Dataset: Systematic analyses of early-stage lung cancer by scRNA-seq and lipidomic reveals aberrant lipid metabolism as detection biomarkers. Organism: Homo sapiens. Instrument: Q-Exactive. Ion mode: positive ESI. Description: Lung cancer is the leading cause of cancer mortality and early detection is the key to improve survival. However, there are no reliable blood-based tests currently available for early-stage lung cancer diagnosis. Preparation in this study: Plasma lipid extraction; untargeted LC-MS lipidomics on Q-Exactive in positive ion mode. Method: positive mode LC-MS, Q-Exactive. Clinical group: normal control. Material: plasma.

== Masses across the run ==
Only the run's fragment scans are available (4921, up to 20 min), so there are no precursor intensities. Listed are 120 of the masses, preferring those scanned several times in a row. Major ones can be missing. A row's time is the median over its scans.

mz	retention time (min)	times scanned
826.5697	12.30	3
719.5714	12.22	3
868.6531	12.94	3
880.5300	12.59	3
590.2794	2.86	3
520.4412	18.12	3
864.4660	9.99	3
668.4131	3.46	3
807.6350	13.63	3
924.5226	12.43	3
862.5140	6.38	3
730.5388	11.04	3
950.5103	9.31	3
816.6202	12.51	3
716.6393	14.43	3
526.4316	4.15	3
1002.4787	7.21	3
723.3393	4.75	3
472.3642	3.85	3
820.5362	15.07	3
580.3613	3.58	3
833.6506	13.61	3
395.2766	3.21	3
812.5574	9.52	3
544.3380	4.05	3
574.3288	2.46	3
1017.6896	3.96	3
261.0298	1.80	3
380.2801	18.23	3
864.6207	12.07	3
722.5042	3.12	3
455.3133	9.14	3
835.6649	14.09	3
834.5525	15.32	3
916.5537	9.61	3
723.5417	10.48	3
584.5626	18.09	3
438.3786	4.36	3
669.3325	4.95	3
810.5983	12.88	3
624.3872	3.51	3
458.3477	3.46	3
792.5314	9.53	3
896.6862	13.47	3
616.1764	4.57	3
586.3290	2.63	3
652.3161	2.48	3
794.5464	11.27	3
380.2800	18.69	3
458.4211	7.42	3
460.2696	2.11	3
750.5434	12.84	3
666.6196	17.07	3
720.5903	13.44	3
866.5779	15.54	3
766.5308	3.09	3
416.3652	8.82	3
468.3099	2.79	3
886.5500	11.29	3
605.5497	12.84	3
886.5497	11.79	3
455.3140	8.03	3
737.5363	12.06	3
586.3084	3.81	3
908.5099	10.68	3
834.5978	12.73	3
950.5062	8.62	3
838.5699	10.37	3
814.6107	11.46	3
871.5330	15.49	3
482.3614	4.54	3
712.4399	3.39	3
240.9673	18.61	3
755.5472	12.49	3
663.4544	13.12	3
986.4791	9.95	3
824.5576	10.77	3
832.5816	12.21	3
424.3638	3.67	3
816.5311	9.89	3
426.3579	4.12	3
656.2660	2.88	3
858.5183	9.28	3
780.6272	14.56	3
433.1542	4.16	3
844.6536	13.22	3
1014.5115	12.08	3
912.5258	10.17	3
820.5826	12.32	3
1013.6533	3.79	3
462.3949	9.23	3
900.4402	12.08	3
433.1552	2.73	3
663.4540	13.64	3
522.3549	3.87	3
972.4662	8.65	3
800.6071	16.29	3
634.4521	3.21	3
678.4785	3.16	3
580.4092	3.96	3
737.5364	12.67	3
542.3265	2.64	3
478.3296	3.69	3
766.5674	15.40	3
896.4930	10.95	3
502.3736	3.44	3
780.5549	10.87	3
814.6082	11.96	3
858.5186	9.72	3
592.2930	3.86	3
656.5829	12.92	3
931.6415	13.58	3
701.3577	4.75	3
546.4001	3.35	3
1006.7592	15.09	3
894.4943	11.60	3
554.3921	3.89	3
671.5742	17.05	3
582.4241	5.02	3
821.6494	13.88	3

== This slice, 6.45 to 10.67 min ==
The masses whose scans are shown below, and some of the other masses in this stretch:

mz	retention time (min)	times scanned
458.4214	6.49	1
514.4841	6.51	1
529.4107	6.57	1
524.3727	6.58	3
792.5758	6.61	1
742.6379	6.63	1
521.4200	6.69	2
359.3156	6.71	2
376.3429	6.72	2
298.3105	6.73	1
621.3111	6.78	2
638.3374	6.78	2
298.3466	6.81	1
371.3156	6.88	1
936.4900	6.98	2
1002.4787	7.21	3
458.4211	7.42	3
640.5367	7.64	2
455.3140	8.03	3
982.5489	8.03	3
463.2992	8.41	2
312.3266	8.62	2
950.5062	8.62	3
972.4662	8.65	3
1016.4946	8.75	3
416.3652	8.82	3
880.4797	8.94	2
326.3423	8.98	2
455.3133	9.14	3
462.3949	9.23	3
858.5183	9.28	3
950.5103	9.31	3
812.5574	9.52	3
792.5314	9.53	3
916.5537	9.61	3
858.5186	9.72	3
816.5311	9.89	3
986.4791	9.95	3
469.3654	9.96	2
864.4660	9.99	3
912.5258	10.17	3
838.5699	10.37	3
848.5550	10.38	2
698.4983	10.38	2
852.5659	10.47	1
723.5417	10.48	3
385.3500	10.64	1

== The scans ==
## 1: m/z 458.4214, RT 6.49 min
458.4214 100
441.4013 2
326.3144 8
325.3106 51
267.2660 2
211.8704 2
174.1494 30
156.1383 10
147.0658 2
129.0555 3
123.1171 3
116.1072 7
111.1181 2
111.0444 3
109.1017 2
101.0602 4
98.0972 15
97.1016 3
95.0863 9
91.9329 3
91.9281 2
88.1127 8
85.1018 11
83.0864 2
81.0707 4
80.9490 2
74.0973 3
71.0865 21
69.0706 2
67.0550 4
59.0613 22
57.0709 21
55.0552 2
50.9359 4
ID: Ion formula C27H56NO4+; adduct and structure open. Class: Fatty Acyls.
Structure candidates for C27H55NO4 [M+H]+, most likely first: CCCCCCCCCCCCCCCCCC(=O)OC(C)CN(CC(C)O)CC(C)O (in silico) 12%; not listed 88%
Assigned peaks: m/z 57.0709 C4H9+; m/z 67.0550 C5H7+; m/z 69.0706 C5H9+; m/z 71.0865 C5H11+; m/z 74.0973 C4H12N+; m/z 81.0707 C6H9+; m/z 83.0864 C6H11+; m/z 85.1018 C6H13+; m/z 88.1127 C5H14N+; m/z 95.0863 C7H11+; m/z 97.1016 C7H13+; m/z 98.0972 C6H12N+; m/z 101.0602 C5H9O2+; m/z 109.1017 C8H13+; m/z 111.0444 C6H7O2+; m/z 116.1072 C6H14NO+; m/z 123.1171 C9H15+; m/z 129.0555 C6H9O3+; m/z 147.0658 C6H11O4+; m/z 156.1383 C9H18NO+; m/z 174.1494 C9H20NO2+; m/z 325.3106 C21H41O2+; m/z 458.4214 C27H56NO4+ precursor

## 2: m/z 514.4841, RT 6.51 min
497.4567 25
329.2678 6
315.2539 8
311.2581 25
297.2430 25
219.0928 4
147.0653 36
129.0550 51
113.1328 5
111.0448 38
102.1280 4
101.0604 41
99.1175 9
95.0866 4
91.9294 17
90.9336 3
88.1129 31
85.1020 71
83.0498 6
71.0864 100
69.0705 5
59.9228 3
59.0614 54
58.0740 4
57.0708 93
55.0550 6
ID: Ion formula C31H64NO4+; adduct and structure open. Class: Fatty Acyls.
Assigned peaks: m/z 55.0550 C4H7+; m/z 57.0708 C4H9+; m/z 69.0705 C5H9+; m/z 71.0864 C5H11+; m/z 83.0498 C5H7O+; m/z 85.1020 C6H13+; m/z 95.0866 C7H11+; m/z 99.1175 C7H15+; m/z 101.0604 C5H9O2+; m/z 111.0448 C6H7O2+; m/z 113.1328 C8H17+; m/z 129.0550 C6H9O3+; m/z 147.0653 C6H11O4+; m/z 315.2539 C18H35O4+; m/z 497.4567 C31H61O4+

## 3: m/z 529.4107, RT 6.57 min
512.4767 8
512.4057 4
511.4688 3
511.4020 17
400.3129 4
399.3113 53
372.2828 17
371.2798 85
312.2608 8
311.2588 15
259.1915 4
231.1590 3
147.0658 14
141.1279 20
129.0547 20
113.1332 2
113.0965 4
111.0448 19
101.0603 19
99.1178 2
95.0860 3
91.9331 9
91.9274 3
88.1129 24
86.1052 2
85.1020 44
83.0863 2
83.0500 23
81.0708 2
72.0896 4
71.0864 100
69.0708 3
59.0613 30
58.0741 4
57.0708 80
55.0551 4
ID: Ion C30H57O7+, likely [M+H]+ of C30H56O7; structure open. Class: Fatty Acyls.
Assigned peaks: m/z 57.0708 C4H9+; m/z 71.0864 C5H11+; m/z 83.0500 C5H7O+; m/z 85.1020 C6H13+; m/z 101.0603 C5H9O2+; m/z 111.0448 C6H7O2+; m/z 129.0547 C6H9O3+; m/z 141.1279 C9H17O+; m/z 147.0658 C6H11O4+; m/z 311.2588 C19H35O3+; m/z 371.2798 C21H39O5+; m/z 399.3113 C23H43O5+; m/z 511.4020 C30H55O6+

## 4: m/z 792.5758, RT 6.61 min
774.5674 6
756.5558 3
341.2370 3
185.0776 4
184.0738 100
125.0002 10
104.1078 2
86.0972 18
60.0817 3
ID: [M+H]+ of PC 34:1;O2, C42H82NO10P.
Assigned peaks: m/z 86.0972 C5H12N+; m/z 125.0002 C2H6O4P+; m/z 184.0738 C5H15NO4P+; m/z 774.5674 C42H81NO9P+

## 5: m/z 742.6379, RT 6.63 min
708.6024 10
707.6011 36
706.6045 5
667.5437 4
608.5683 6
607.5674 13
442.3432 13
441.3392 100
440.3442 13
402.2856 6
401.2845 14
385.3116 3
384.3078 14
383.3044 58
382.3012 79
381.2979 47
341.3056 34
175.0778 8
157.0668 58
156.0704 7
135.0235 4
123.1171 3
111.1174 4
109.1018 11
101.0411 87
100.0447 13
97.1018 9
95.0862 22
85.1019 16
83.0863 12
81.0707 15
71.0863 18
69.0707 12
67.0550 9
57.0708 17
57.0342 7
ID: The ion is best explained as C47H84NO5+.
Assigned peaks: m/z 57.0342 C3H5O+; m/z 57.0708 C4H9+; m/z 67.0550 C5H7+; m/z 69.0707 C5H9+; m/z 71.0863 C5H11+; m/z 81.0707 C6H9+; m/z 83.0863 C6H11+; m/z 85.1019 C6H13+; m/z 95.0862 C7H11+; m/z 97.1018 C7H13+; m/z 109.1018 C8H13+; m/z 111.1174 C8H15+; m/z 157.0668 C11H9O+; m/z 341.3056 C21H41O3+; m/z 401.2845 C29H37O+; m/z 441.3392 C29H45O3+; m/z 607.5674 C39H75O4+; m/z 707.6011 C47H79O4+

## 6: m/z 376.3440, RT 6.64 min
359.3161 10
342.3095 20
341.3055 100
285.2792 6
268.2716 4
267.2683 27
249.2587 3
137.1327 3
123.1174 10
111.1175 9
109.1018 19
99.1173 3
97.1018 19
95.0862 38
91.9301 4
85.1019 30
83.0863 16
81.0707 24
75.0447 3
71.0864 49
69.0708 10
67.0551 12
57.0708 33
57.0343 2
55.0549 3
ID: Level 3: C21H42O4 | [M+NH4]+ | MG 18:0 or isomer. Compound class: monoacylglycerol.
Assigned peaks: m/z 71.0864 C5H11+; m/z 75.0447 C3H7O2+; m/z 81.0707 C6H9+; m/z 83.0863 C6H11+; m/z 85.1019 C6H13+; m/z 95.0862 C7H11+; m/z 97.1018 C7H13+; m/z 99.1173 C7H15+; m/z 109.1018 C8H13+; m/z 111.1175 C8H15+; m/z 123.1174 C9H15+; m/z 137.1327 C10H17+; m/z 249.2587 C18H33+; m/z 267.2683 C18H35O+; m/z 285.2792 C18H37O2+; m/z 341.3055 C21H41O3+

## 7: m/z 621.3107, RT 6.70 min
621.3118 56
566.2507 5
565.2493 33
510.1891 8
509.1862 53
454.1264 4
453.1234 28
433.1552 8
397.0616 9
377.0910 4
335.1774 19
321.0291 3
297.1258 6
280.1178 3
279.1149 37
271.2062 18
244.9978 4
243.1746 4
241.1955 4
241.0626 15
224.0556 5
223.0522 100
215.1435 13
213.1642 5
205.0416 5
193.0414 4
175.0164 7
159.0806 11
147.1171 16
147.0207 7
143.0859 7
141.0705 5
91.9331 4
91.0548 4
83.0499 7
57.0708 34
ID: Level 3: related to the [M+H]+ ion of Bis (2,4-di-tert-butylphenyl) pentaerythritol diphosphite, CC(C)(C)c1ccc(OP2OCC3(CO2)COP(Oc2ccc(C(C)(C)C)cc2C(C)(C)C)OC3)c(C(C)(C)C)c1, with +O (+15.9949 Da). Ion C33H51O7P2+, neutral C33H50O7P2. The scaffold is a hypothesis.
Assigned peaks: m/z 57.0708 C4H9+; m/z 83.0499 C5H7O+; m/z 91.0548 C7H7+; m/z 141.0705 C11H9+; m/z 143.0859 C11H11+; m/z 147.0207 C5H8O3P+; m/z 147.1171 C11H15+; m/z 159.0806 C11H11O+; m/z 175.0164 C6H8O4P+; m/z 213.1642 C16H21+; m/z 215.1435 C15H19O+; m/z 241.0626 C11H14O4P+; m/z 243.1746 C17H23O+; m/z 271.2062 C19H27O+; m/z 297.1258 C15H22O4P+; m/z 377.0910 C15H23O7P2+; m/z 453.1234 C21H27O7P2+; m/z 509.1862 C25H35O7P2+; m/z 621.3118 C33H51O7P2+ precursor

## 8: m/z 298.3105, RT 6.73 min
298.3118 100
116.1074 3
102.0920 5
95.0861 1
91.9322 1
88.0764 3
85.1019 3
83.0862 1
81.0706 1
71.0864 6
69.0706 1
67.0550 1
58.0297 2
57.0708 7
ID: Ion C19H40NO+, likely [M+H]+ of C19H39NO; structure open. Class: Fatty Acyls.
Structure candidates for C19H39NO [M+H]+, most likely first: N-methyloctadecanamide, CCCCCCCCCCCCCCCCCC(=O)NC 49%; nonadecanamide, CCCCCCCCCCCCCCCCCCC(N)=O 7%; not listed 44%
Assigned peaks: m/z 57.0708 C4H9+; m/z 58.0297 C2H4NO+; m/z 67.0550 C5H7+; m/z 69.0706 C5H9+; m/z 71.0864 C5H11+; m/z 81.0706 C6H9+; m/z 83.0862 C6H11+; m/z 85.1019 C6H13+; m/z 88.0764 C4H10NO+; m/z 95.0861 C7H11+; m/z 102.0920 C5H12NO+; m/z 116.1074 C6H14NO+; m/z 298.3118 C19H40NO+ precursor

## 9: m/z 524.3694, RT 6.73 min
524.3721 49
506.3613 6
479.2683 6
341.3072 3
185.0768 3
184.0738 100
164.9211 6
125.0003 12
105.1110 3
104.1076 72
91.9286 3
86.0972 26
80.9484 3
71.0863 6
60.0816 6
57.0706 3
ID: [M+H]+ of LPC 18:0, C26H54NO7P (rule-based lipid annotation). The spectrum gives chain length, not branching or attachment site.
Assigned peaks: m/z 60.0816 C3H10N+; m/z 71.0863 C5H11+; m/z 86.0972 C5H12N+; m/z 104.1076 C5H14NO+; m/z 125.0003 C2H6O4P+; m/z 184.0738 C5H15NO4P+; m/z 506.3613 C26H53NO6P+; m/z 524.3721 C26H55NO7P+ precursor

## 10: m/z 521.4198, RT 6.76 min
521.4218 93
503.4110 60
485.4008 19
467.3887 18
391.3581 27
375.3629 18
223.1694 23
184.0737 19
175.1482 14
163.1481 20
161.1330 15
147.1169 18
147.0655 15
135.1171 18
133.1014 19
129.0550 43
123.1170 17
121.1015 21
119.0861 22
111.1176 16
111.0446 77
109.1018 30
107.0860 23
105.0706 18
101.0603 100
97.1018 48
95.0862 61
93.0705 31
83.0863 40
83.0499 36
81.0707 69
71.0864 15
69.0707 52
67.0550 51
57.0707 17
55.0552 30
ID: Precursor ion composition C32H57O5+; no structure assigned.
Assigned peaks: m/z 55.0552 C4H7+; m/z 57.0707 C4H9+; m/z 67.0550 C5H7+; m/z 69.0707 C5H9+; m/z 71.0864 C5H11+; m/z 81.0707 C6H9+; m/z 83.0499 C5H7O+; m/z 83.0863 C6H11+; m/z 93.0705 C7H9+; m/z 95.0862 C7H11+; m/z 97.1018 C7H13+; m/z 101.0603 C5H9O2+; m/z 105.0706 C8H9+; m/z 107.0860 C8H11+; m/z 109.1018 C8H13+; m/z 111.0446 C6H7O2+; m/z 111.1176 C8H15+; m/z 119.0861 C9H11+; m/z 121.1015 C9H13+; m/z 123.1170 C9H15+; m/z 129.0550 C6H9O3+; m/z 133.1014 C10H13+; m/z 135.1171 C10H15+; m/z 147.0655 C6H11O4+; m/z 147.1169 C11H15+; m/z 161.1330 C12H17+; m/z 163.1481 C12H19+; m/z 175.1482 C13H19+; m/z 223.1694 C14H23O2+; m/z 375.3629 C26H47O+; m/z 391.3581 C26H47O2+; m/z 467.3887 C32H51O2+; m/z 485.4008 C32H53O3+; m/z 503.4110 C32H55O4+; m/z 521.4218 C32H57O5+ precursor

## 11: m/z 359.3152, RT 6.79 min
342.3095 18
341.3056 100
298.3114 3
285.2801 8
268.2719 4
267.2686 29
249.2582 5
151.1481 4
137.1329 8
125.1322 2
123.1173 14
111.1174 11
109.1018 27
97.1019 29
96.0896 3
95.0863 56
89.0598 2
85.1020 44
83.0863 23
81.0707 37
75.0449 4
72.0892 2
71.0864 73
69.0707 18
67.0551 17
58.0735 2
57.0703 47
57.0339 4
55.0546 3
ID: Comes out with scan 6, and together they fit one molecule, C21H42O4, as [M+NH4]+ there and [M+H]+ here. [M+H]+ of MG 18:0, C21H42O4; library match, given at the level the spectrum supports. (monoacylglycerol).
Assigned peaks: m/z 55.0546 C4H7+; m/z 57.0339 C3H5O+; m/z 57.0703 C4H9+; m/z 67.0551 C5H7+; m/z 69.0707 C5H9+; m/z 71.0864 C5H11+; m/z 75.0449 C3H7O2+; m/z 81.0707 C6H9+; m/z 83.0863 C6H11+; m/z 85.1020 C6H13+; m/z 95.0863 C7H11+; m/z 97.1019 C7H13+; m/z 109.1018 C8H13+; m/z 111.1174 C8H15+; m/z 123.1173 C9H15+; m/z 125.1322 C9H17+; m/z 137.1329 C10H17+; m/z 151.1481 C11H19+; m/z 249.2582 C18H33+; m/z 267.2686 C18H35O+; m/z 285.2801 C18H37O2+; m/z 341.3056 C21H41O3+

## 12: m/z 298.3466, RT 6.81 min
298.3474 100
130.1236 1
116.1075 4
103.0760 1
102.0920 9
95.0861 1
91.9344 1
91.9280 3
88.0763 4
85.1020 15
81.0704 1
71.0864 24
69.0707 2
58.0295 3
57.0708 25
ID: Ion formula C20H44N+; adduct and structure open.
Assigned peaks: m/z 57.0708 C4H9+; m/z 69.0707 C5H9+; m/z 71.0864 C5H11+; m/z 85.1020 C6H13+; m/z 298.3474 C20H44N+ precursor

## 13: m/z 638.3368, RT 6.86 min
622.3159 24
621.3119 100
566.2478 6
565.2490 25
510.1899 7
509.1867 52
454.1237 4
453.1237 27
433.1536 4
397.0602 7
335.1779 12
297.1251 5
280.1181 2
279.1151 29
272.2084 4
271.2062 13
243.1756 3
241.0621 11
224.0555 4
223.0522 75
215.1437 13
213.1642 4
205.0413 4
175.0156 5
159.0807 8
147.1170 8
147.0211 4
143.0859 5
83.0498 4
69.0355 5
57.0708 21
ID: Appears at about the same time as scan 7, and the two masses fit one molecule, C33H50O7P2, as [M+H]+ there and [M+NH4]+ here. [M+NH4]+ of C33H50O7P2; best candidate, uncertain: CC(C)(C)c1ccc(OP2OCC3(CO2)COP(=O)(Oc2ccc(C(C)(C)C)cc2C(C)(C)C)OC3)c(C(C)(C)C)c1.
Structure candidates for C33H50O7P2 [M+NH4]+, most likely first: CC(C)(C)c1ccc(OP2OCC3(CO2)COP(=O)(Oc2ccc(C(C)(C)C)cc2C(C)(C)C)OC3)c(C(C)(C)C)c1 55%; not listed 45%
Assigned peaks: m/z 57.0708 C4H9+; m/z 83.0498 C5H7O+; m/z 143.0859 C11H11+; m/z 147.0211 C5H8O3P+; m/z 147.1170 C11H15+; m/z 159.0807 C11H11O+; m/z 175.0156 C6H8O4P+; m/z 215.1437 C15H19O+; m/z 241.0621 C11H14O4P+; m/z 271.2062 C19H27O+; m/z 297.1251 C15H22O4P+; m/z 397.0602 C17H19O7P2+; m/z 453.1237 C21H27O7P2+; m/z 509.1867 C25H35O7P2+; m/z 565.2490 C29H43O7P2+; m/z 566.2478 C28H42NO7P2+; m/z 621.3119 C33H51O7P2+

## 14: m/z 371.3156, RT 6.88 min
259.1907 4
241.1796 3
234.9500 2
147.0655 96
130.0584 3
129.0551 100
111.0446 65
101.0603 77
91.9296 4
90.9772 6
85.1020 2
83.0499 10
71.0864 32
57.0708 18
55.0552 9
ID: [M+H]+ of Di(2-ethylhexyl) adipate (C22H42O4); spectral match. CCCCC(CC)COC(=O)CCCCC(=O)OCC(CC)CCCC. Class: Lipids and lipid-like molecules / Fatty Acyls.
Assigned peaks: m/z 55.0552 C4H7+; m/z 57.0708 C4H9+; m/z 71.0864 C5H11+; m/z 83.0499 C5H7O+; m/z 101.0603 C5H9O2+; m/z 111.0446 C6H7O2+; m/z 129.0551 C6H9O3+; m/z 147.0655 C6H11O4+; m/z 241.1796 C14H25O3+; m/z 259.1907 C14H27O4+

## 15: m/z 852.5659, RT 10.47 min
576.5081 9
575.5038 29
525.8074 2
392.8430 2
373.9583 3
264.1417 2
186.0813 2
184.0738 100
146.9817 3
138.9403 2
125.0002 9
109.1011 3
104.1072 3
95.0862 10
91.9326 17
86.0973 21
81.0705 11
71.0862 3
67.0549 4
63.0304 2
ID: Ion formula probably C43H83NO13P+. Class: Glycerophospholipids. A better scan would help confirm this.
Assigned peaks: m/z 81.0705 C6H9+; m/z 95.0862 C7H11+; m/z 125.0002 C2H6O4P+; m/z 184.0738 C5H15NO4P+; m/z 575.5038 C37H67O4+

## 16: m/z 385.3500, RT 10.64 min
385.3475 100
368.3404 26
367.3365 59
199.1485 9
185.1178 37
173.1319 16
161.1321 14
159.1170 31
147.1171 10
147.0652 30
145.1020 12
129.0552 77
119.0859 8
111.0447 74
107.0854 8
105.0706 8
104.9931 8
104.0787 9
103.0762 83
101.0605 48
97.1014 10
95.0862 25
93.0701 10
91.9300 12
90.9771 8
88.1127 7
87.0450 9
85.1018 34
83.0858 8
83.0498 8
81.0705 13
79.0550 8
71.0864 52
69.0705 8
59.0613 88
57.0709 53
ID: By mass alone: 147.1171 C11H15+, 145.1020 C11H13+, 119.0859 C9H11+, 105.0706 C8H9+, 97.1014 C7H13+, 95.0862 C7H11+, 93.0701 C7H9+, 88.1127 C5H14N+, 87.0450 C4H7O2+, 85.1018 C6H13+, 83.0858 C6H11+, 81.0705 C6H9+, 79.0550 C6H7+, 71.0864 C5H11+, 69.0705 C5H9+, 59.0613 C2H7N2+, 57.0709 C4H9+.

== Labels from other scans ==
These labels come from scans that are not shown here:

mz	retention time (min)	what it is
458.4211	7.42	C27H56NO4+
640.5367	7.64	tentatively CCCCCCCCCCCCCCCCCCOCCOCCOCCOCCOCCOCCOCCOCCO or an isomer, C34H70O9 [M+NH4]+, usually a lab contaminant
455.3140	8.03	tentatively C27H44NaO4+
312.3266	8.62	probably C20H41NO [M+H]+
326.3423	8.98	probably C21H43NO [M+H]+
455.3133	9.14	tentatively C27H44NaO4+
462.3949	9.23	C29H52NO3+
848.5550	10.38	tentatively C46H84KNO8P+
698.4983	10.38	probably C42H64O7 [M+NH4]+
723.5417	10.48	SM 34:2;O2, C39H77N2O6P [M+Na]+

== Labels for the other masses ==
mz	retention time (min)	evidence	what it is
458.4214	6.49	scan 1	C27H56NO4+
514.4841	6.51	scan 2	C31H64NO4+
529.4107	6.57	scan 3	probably C30H56O7 [M+H]+
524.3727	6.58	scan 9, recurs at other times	LPC 18:0, C26H54NO7P [M+H]+ (perhaps background, or a peak's tail)
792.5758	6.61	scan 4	PC 34:1;O2, C42H82NO10P [M+H]+
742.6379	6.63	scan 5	C47H84NO5+
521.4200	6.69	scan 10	C32H57O5+
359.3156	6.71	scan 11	putatively MG 18:0, C21H42O4 [M+H]+
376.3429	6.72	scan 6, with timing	probably [M+NH4]+ of the molecule that gives 359.3156 (putatively MG 18:0)
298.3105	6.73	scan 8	probably C19H39NO [M+H]+
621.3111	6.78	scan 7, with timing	probably [M+H]+ of the molecule that gives 638.3374 (C33H50O7P2), usually a lab contaminant
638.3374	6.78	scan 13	tentatively CC(C)(C)c1ccc(OP2OCC3(CO2)COP(=O)(Oc2ccc(C(C)(C)C)cc2C(C)(C)C)OC3)c(C(C)(C)C)c1, C33H50O7P2 [M+NH4]+, usually a lab contaminant
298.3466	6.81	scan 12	C20H44N+
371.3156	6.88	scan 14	putatively Di(2-ethylhexyl) adipate, C22H42O4 [M+H]+, usually a lab contaminant
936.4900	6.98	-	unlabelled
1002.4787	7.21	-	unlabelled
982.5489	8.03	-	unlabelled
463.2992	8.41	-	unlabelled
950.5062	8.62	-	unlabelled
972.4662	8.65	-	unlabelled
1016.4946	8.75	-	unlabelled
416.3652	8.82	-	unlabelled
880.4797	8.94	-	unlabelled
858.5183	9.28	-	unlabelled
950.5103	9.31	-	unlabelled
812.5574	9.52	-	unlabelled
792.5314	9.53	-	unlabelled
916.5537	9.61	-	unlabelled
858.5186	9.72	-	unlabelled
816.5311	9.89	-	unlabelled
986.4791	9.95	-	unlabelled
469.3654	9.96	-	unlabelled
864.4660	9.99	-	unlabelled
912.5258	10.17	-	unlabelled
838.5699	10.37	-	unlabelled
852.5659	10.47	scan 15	tentatively C43H83NO13P+
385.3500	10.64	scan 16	unlabelled

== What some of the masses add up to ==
- At 6.71 min, 2 masses probably come from one molecule, putatively MG 18:0 (C21H42O4): 359.3156 [M+H]+ and 376.3429 [M+NH4]+.
- At 6.78 min, 2 masses probably come from one molecule, tentatively CC(C)(C)c1ccc(OP2OCC3(CO2)COP(=O)(Oc2ccc(C(C)(C)C)cc2C(C)(C)C)OC3)c(C(C)(C)C)c1 (C33H50O7P2), usually a lab contaminant: 638.3374 [M+NH4]+ and 621.3111 [M+H]+.